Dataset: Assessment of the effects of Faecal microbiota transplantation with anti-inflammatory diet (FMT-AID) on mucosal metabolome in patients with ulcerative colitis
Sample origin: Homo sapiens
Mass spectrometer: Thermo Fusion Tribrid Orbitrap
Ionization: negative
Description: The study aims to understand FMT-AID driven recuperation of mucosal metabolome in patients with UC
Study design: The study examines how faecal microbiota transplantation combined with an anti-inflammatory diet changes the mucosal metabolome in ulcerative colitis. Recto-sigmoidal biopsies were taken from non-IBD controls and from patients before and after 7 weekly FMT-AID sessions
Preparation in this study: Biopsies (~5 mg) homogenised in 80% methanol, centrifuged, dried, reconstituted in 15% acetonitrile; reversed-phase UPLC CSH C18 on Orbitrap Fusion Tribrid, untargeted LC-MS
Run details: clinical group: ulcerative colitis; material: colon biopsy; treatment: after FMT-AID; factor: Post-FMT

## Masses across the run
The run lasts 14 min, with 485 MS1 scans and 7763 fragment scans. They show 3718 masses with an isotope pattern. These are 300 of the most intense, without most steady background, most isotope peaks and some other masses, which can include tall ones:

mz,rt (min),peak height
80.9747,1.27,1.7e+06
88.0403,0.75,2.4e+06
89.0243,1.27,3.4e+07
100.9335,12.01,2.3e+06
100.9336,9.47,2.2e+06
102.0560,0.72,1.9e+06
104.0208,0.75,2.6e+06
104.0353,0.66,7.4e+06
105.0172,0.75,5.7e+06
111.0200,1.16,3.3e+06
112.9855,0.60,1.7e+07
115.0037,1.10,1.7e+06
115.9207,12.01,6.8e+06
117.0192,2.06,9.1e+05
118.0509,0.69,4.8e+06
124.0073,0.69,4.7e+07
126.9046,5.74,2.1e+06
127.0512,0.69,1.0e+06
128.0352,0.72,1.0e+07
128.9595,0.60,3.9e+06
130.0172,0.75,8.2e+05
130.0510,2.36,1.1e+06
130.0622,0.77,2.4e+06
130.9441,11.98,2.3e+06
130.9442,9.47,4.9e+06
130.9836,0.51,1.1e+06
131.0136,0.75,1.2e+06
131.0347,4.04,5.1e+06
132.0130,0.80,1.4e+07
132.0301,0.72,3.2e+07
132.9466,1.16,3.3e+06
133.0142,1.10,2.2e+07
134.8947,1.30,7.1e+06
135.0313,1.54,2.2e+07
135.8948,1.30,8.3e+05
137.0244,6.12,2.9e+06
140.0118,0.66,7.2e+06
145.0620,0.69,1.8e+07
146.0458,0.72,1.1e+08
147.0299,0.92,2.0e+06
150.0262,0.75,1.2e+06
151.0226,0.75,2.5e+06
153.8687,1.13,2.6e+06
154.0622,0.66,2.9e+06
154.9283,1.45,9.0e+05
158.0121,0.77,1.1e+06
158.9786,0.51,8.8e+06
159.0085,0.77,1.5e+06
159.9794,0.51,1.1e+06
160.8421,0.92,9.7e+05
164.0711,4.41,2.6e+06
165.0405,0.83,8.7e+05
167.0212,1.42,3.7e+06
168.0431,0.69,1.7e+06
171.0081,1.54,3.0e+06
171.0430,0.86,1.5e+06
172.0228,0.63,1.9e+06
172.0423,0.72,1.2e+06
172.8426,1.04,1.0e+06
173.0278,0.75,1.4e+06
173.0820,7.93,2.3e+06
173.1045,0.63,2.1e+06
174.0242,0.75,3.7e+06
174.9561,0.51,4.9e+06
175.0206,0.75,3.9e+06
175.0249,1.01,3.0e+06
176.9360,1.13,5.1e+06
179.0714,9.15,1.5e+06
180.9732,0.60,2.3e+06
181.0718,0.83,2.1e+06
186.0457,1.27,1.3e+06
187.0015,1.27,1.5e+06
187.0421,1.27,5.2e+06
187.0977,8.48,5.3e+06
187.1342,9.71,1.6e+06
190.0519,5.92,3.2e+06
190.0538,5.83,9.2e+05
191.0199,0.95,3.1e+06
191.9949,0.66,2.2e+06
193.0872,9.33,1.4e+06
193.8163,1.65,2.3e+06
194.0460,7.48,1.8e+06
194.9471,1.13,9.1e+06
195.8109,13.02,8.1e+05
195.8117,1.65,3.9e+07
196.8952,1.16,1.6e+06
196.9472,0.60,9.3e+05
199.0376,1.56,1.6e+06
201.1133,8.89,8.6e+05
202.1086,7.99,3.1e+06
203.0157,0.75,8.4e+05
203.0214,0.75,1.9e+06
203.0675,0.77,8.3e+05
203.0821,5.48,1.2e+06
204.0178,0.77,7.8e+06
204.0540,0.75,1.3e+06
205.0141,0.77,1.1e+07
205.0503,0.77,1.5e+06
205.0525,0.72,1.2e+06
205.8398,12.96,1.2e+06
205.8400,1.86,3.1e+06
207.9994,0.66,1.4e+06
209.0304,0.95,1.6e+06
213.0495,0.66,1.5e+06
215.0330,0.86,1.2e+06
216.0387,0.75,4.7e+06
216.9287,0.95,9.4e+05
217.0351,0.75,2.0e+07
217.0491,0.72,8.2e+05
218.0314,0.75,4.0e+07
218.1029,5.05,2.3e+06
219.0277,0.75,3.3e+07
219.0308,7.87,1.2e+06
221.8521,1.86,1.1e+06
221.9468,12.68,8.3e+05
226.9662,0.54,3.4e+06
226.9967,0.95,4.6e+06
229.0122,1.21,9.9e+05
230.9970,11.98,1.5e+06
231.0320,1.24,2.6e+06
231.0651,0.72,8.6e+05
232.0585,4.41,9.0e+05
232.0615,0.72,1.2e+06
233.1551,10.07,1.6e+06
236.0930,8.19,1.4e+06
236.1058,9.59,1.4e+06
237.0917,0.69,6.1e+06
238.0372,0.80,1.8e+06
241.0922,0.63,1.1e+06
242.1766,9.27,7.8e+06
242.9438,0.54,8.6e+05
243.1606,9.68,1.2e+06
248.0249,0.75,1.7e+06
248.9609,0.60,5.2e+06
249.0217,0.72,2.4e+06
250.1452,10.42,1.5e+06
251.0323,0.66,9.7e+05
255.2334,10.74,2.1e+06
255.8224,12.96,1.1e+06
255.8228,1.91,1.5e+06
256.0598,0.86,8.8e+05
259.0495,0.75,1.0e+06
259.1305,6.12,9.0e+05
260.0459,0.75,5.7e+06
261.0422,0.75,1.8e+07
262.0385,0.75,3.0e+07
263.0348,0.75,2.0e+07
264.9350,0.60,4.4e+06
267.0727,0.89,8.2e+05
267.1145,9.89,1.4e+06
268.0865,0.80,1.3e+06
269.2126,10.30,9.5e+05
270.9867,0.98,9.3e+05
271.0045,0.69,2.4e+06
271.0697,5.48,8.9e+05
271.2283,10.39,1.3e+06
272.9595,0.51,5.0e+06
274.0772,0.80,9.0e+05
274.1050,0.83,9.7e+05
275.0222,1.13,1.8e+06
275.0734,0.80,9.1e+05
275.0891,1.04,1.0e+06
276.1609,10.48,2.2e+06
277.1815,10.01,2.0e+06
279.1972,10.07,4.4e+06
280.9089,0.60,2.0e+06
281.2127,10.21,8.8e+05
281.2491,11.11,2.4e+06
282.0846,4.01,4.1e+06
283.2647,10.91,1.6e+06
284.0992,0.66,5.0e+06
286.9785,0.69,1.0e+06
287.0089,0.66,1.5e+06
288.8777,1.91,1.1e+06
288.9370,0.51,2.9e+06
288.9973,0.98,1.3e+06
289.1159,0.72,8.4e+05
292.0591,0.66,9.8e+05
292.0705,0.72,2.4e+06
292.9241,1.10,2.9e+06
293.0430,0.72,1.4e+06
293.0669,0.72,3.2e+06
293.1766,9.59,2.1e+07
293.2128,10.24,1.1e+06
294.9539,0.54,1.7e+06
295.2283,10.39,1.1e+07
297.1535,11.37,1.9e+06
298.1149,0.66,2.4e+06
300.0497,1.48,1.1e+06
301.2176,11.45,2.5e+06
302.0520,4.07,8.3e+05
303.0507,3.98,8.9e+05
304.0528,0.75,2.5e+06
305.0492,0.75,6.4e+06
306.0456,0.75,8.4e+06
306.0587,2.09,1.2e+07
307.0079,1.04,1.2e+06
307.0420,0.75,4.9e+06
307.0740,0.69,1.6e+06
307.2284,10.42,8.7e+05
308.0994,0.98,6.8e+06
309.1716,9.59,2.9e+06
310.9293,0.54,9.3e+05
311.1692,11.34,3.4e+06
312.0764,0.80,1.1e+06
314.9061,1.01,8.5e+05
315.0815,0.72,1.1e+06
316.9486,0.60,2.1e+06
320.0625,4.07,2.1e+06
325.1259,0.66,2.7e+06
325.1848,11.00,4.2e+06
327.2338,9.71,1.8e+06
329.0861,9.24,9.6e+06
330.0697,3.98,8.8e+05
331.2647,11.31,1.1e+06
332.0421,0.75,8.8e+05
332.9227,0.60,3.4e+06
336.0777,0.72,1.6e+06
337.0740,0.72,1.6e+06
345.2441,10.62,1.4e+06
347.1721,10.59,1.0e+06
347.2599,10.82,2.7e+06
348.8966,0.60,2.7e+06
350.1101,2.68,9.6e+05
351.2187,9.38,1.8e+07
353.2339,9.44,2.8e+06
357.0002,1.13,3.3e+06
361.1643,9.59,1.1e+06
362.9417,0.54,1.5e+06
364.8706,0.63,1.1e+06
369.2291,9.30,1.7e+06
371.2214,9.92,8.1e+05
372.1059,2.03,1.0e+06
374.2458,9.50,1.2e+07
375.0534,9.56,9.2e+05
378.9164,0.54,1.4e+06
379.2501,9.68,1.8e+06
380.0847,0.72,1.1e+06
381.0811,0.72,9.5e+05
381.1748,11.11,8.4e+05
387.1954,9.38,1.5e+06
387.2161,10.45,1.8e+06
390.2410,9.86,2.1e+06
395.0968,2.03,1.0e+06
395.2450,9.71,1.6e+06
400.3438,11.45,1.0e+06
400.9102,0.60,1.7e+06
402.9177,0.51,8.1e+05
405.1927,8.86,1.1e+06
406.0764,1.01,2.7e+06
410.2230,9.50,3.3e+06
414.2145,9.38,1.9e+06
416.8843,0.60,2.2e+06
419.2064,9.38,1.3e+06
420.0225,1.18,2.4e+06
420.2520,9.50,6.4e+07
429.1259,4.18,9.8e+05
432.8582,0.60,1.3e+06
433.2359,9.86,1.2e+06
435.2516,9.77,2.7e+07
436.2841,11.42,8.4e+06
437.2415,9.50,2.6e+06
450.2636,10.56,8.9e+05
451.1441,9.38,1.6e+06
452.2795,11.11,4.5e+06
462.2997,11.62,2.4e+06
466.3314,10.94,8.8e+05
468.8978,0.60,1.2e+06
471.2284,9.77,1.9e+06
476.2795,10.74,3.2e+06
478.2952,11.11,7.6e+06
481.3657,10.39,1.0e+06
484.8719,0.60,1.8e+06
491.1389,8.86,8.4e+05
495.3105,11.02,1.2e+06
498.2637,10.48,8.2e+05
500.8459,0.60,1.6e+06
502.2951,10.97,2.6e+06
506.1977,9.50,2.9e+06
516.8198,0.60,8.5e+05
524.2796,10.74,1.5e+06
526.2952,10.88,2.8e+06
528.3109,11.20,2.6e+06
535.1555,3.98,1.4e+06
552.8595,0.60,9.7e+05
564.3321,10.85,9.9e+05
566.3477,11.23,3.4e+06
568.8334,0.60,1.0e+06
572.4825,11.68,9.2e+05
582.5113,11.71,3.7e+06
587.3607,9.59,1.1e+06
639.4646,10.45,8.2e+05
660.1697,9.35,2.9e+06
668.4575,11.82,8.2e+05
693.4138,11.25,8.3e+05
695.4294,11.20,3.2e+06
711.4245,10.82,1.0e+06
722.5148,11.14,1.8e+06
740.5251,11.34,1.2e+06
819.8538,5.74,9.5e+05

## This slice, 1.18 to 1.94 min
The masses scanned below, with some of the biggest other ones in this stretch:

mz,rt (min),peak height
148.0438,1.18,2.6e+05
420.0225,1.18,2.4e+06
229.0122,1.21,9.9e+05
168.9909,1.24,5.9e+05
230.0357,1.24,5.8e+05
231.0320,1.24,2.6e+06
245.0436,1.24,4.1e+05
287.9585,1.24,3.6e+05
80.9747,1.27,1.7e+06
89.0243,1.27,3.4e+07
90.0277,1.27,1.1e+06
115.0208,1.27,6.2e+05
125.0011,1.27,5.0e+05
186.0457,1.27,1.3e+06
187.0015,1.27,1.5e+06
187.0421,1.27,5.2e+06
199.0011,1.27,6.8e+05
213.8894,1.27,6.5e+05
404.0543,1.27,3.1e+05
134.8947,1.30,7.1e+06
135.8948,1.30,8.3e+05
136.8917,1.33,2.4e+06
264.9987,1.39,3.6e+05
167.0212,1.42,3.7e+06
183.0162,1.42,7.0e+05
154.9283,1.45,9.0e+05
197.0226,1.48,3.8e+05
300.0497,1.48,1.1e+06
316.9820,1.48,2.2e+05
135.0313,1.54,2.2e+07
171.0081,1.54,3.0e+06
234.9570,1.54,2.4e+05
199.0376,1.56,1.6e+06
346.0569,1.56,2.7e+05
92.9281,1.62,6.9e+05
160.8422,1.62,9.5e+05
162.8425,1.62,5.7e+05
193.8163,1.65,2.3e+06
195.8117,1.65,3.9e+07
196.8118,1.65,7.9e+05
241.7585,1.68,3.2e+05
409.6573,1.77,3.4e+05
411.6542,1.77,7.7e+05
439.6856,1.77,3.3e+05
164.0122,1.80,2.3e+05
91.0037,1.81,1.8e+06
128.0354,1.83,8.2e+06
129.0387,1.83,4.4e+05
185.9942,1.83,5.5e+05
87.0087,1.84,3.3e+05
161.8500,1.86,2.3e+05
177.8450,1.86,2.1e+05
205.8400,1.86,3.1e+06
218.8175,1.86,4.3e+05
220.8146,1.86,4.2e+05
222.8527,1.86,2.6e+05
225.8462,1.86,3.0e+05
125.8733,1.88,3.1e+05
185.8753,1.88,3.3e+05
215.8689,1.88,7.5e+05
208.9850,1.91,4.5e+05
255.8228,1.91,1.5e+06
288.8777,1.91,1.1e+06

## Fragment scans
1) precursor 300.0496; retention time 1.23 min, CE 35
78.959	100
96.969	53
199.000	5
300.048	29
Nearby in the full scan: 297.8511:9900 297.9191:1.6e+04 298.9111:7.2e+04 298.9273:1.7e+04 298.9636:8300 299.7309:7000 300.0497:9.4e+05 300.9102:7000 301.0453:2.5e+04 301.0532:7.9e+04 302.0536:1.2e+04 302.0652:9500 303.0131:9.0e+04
Tentatively N-Acetyl-D-Glucosamine 6-Phosphate, CC(=O)NC1C(O)OC(COP(=O)(O)O)C(O)C1O (C8H16NO9P, [M-H]-).
Ranked candidates for C8H16NO9P [M-H]-:
  N-Acetyl-D-Glucosamine 6-Phosphate, CC(=O)NC1C(O)OC(COP(=O)(O)O)C(O)C1O 0.61
  CC(=O)NC(C=O)C(O)C(O)C(O)COP(=O)(O)O 0.07
  not listed 0.32
Peaks:
  300.048 C8H15NO9P- precursor
  199.000 C4H8O7P-
  96.969 H2O4P-
  78.959 O3P-

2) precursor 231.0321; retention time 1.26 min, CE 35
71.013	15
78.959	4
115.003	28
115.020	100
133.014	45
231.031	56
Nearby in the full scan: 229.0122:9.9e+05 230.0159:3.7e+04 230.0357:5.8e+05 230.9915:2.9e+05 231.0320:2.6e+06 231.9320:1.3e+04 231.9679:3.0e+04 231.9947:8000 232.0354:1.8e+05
Unknown.

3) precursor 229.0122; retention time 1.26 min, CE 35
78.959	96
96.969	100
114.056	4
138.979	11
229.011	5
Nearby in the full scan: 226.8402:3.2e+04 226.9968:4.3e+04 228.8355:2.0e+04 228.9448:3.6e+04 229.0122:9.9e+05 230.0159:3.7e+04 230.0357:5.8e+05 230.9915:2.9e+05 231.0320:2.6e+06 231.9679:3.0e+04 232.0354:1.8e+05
Tentatively Ribose-5-phosphate, O=CC(O)C(O)C(O)COP(=O)(O)O (C5H11O8P, [M-H]-).
Ranked candidates for C5H11O8P [M-H]-:
  Ribose-5-phosphate, O=CC(O)C(O)C(O)COP(=O)(O)O 0.59
  Ribose 5-phosphate, O=P(O)(O)OCC1OC(O)C(O)C1O 0.08
  not listed 0.33
Peaks:
  229.011 C5H10O8P- precursor
  138.979 C2H4O5P- (loss of C3H6O3)
  96.969 H2O4P-
  78.959 O3P-

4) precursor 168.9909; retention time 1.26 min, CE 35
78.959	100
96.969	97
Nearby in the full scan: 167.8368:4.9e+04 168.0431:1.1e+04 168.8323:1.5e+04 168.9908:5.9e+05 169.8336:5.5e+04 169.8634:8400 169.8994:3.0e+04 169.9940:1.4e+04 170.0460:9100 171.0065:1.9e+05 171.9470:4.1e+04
Tentatively Glyceraldehyde 3-phosphate, O=CC(O)COP(=O)(O)O (C3H7O6P, [M-H]-).
Ranked candidates for C3H7O6P [M-H]-:
  Glyceraldehyde 3-phosphate, O=CC(O)COP(=O)(O)O 0.61
  not listed 0.39
Peaks:
  96.969 H2O4P- (loss of C3H4O2)
  78.959 O3P- (loss of C3H6O3)

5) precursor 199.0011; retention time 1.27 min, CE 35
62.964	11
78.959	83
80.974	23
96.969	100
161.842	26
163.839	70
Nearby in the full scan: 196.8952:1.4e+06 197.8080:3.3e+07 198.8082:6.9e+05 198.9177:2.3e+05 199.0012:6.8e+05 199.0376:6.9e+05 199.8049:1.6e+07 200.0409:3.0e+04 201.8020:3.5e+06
Tentatively Erythrose 4-phosphate, O=CC(O)C(O)COP(=O)(O)O (C4H9O7P, [M-H]-). The spectrum may be mixed.
Ranked candidates for C4H9O7P [M-H]-:
  Erythrose 4-phosphate, O=CC(O)C(O)COP(=O)(O)O 0.68
  not listed 0.32
Peaks:
  96.969 H2O4P-
  80.974 H2O3P-
  78.959 O3P-

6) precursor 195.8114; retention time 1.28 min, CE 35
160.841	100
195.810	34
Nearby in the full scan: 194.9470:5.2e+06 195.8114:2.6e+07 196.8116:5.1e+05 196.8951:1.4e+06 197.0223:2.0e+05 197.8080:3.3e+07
Reads as inorganic or metal-containing ion.

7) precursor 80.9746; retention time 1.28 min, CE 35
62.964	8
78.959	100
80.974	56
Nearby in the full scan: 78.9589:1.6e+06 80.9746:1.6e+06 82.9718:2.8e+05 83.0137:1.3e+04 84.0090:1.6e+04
The ion is H2O3P-. May be an in-source fragment.

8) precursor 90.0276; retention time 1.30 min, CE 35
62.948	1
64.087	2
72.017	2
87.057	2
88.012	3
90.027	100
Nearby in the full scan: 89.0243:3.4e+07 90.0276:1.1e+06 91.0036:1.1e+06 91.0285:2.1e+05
Tentative composition C3H5O3-. What was isolated is the M+1 isotope of that ion.

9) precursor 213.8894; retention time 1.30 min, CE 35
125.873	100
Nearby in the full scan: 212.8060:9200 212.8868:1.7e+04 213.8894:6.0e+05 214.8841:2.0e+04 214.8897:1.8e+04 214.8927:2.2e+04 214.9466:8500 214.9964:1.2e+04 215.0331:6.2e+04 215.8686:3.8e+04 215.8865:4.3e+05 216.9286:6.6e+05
Reads as inorganic or metal-containing ion. This scan alone may not settle the call.

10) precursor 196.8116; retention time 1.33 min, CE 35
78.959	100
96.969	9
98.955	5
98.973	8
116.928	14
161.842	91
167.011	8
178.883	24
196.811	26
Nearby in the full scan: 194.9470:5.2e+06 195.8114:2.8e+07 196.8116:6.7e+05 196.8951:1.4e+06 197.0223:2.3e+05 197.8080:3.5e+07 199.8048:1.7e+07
Reads as inorganic or metal-containing ion. The spectrum may be mixed.

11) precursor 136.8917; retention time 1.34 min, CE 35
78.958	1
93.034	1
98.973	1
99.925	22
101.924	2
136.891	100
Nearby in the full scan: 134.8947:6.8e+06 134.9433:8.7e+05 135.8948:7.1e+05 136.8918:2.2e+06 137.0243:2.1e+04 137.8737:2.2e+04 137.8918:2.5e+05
Reads as inorganic or metal-containing ion.

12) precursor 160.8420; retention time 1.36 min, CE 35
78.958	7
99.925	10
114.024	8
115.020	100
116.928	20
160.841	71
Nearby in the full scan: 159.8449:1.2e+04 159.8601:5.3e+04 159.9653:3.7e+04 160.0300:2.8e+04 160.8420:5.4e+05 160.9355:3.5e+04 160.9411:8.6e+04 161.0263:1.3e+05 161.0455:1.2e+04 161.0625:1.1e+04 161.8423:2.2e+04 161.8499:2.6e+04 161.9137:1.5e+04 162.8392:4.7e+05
Reads as inorganic or metal-containing ion.

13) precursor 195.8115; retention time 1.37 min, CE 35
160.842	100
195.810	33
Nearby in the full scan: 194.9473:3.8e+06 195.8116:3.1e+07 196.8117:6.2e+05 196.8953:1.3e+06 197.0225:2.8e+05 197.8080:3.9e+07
Reads as inorganic or metal-containing ion.

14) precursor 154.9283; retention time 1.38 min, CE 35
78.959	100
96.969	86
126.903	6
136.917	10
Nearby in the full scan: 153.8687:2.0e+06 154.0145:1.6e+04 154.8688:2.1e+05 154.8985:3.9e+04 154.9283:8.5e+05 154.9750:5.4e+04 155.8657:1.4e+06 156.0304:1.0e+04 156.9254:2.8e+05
Reads as inorganic or metal-containing ion.

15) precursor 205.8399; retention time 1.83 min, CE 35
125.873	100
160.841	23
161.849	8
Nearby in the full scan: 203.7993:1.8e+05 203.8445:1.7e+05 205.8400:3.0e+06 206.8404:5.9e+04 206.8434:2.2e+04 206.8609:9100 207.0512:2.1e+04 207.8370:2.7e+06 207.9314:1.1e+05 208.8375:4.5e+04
Reads as inorganic or metal-containing ion.

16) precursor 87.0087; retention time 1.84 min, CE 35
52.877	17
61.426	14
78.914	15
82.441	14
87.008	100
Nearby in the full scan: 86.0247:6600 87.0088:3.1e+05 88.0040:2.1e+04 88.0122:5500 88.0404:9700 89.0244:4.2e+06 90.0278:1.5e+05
The ion is C3H3O3-. Another ion of the same compound would help confirm this.

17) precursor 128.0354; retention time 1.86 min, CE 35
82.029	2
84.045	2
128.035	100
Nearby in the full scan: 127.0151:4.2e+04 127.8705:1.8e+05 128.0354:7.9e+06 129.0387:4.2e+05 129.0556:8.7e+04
The ion is C5H6NO3-.
Peaks:
  128.035 C5H6NO3- precursor
  84.045 C4H6NO- (loss of CO2)
  82.029 C4H4NO- (loss of CH2O2)

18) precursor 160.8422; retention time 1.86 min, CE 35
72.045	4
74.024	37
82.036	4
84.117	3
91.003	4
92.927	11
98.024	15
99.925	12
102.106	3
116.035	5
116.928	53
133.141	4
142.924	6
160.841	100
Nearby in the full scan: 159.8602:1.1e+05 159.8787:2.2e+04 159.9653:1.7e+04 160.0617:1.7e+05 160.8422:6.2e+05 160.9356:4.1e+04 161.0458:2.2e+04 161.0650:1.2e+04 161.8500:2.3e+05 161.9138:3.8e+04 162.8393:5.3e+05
Unassigned.

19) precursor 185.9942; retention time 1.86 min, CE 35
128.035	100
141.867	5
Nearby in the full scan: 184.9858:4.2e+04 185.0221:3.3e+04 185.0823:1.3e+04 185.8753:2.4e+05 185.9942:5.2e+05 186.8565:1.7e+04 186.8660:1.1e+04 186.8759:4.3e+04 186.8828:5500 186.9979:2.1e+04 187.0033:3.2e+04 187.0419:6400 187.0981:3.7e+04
C5H6ClNNaO3-; most likely C5H8ClNO3 as [M+Na-2H]-. No structure assigned. Another ion of the same compound would help confirm this.
Peaks:
  128.035 C5H6NO3- (loss of ClNa)

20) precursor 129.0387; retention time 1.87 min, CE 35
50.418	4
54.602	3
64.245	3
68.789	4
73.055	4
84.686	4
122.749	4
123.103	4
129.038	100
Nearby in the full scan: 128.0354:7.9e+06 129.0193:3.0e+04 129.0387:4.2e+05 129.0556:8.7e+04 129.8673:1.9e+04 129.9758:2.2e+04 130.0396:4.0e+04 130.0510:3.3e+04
Tentative composition C5H6NO3-. What was isolated is the M+1 isotope of that ion.

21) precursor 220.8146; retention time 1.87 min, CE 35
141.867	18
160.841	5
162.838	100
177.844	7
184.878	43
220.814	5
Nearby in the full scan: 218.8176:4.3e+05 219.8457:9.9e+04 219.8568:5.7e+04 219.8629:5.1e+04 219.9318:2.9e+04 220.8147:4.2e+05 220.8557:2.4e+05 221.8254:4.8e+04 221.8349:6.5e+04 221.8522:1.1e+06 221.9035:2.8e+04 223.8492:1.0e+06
Reads as inorganic or metal-containing ion.

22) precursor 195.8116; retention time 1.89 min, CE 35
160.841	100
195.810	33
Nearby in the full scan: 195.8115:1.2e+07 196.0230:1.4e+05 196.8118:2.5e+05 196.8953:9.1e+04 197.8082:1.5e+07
Reads as inorganic or metal-containing ion. This scan alone may not settle the call.

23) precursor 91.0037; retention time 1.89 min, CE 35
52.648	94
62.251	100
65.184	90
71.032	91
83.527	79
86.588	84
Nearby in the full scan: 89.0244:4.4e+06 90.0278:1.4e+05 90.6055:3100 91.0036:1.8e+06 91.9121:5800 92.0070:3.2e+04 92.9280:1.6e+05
Tentative composition C2H3O4-. This scan alone may not settle the call. Much of the strong signal is not assigned to this ion.

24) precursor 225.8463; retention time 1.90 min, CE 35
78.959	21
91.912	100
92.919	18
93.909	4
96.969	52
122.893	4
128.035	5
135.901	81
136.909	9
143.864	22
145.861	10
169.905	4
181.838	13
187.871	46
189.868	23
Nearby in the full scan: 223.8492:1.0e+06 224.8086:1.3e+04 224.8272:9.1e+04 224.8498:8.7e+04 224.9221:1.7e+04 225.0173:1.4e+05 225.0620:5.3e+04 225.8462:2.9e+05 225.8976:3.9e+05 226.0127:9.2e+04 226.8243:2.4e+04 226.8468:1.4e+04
Reads as inorganic or metal-containing ion. The spectrum may be mixed.

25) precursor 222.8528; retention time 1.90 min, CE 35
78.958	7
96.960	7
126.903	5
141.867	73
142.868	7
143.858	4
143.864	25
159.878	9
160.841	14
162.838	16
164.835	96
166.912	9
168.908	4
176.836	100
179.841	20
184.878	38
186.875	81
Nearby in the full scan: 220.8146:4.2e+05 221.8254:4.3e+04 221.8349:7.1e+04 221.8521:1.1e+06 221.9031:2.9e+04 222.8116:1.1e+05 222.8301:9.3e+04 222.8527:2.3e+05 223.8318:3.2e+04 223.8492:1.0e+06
Reads as inorganic or metal-containing ion.

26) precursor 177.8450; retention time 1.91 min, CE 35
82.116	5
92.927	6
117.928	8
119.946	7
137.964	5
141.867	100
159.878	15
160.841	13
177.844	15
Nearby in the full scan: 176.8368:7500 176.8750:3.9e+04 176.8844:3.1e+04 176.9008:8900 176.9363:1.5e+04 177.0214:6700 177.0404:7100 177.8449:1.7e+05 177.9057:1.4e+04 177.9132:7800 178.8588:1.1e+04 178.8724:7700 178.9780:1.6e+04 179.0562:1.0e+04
Reads as inorganic or metal-containing ion.

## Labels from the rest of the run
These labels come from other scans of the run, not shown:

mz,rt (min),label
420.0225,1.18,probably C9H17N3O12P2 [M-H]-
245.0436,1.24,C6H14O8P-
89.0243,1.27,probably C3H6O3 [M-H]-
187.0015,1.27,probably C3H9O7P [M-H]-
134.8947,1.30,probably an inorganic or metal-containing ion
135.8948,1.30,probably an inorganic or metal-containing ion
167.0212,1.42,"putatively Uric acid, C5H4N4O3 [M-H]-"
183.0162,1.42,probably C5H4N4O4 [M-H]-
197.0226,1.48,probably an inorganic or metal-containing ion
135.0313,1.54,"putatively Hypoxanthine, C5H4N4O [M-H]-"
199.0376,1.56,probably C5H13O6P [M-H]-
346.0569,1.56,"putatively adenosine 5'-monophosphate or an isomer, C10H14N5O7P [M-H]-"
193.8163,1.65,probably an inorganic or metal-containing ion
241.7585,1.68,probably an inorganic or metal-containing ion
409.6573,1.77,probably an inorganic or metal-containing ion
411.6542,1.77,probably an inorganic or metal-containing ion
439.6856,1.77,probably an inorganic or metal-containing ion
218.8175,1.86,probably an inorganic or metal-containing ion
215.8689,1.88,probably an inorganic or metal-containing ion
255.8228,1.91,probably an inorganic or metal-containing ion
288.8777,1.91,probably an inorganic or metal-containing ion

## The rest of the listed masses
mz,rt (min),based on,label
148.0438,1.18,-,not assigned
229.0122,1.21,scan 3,"tentatively Ribose-5-phosphate, C5H11O8P [M-H]-"
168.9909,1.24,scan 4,"tentatively Glyceraldehyde 3-phosphate, C3H7O6P [M-H]-"
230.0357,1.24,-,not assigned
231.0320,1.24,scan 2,not assigned
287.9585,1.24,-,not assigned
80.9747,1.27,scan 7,probably H2O3P-
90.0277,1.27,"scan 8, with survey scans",probably an isotope peak of 89.0243
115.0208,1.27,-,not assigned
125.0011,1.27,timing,probably [M+Cl]- of the molecule that gives 89.0243 (C3H6O3)
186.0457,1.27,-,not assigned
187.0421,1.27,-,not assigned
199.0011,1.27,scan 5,"tentatively Erythrose 4-phosphate, C4H9O7P [M-H]- (the spectrum may be mixed)"
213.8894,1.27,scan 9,probably an inorganic or metal-containing ion
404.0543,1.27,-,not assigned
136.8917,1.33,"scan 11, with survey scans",probably an isotope peak of 134.8947
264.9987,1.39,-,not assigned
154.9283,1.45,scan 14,probably an inorganic or metal-containing ion
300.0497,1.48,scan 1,"tentatively N-Acetyl-D-Glucosamine 6-Phosphate, C8H16NO9P [M-H]-"
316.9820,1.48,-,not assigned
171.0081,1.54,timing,probably [M+Cl]- of the molecule that gives 135.0313 (putatively Hypoxanthine)
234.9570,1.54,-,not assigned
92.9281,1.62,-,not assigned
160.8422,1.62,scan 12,probably an inorganic or metal-containing ion
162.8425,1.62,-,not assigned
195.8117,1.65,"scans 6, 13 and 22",probably an inorganic or metal-containing ion
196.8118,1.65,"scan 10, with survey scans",probably an isotope peak of 195.8117
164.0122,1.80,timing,probably [M-H]- of the molecule that gives 185.9942 (C5H8ClNO3)
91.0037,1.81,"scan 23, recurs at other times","tentatively C2H3O4- (the spectrum may be mixed) (perhaps background, or a peak's tail)"
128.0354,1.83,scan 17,C5H6NO3-
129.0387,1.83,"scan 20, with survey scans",probably an isotope peak of 128.0354
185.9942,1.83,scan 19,probably C5H8ClNO3 [M+Na-2H]-
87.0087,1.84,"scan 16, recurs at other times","probably C3H3O3- (perhaps background, or a peak's tail)"
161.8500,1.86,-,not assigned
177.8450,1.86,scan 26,probably an inorganic or metal-containing ion
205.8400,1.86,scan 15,probably an inorganic or metal-containing ion
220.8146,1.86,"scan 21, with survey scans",probably an isotope peak of 218.8175
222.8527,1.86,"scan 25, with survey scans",probably an isotope peak of 220.8557
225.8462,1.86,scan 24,probably an inorganic or metal-containing ion
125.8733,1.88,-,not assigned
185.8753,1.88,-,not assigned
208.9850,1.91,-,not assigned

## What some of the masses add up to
- At 1.27 min, 2 masses probably come from one molecule, C3H6O3: 89.0243 [M-H]- and 125.0011 [M+Cl]-.
- At 1.54 min, 2 masses probably come from one molecule, putatively Hypoxanthine (C5H4N4O): 135.0313 [M-H]- and 171.0081 [M+Cl]-.
- At 1.83 min, 2 masses probably come from one molecule, C5H8ClNO3: 185.9942 [M+Na-2H]- and 164.0122 [M-H]-.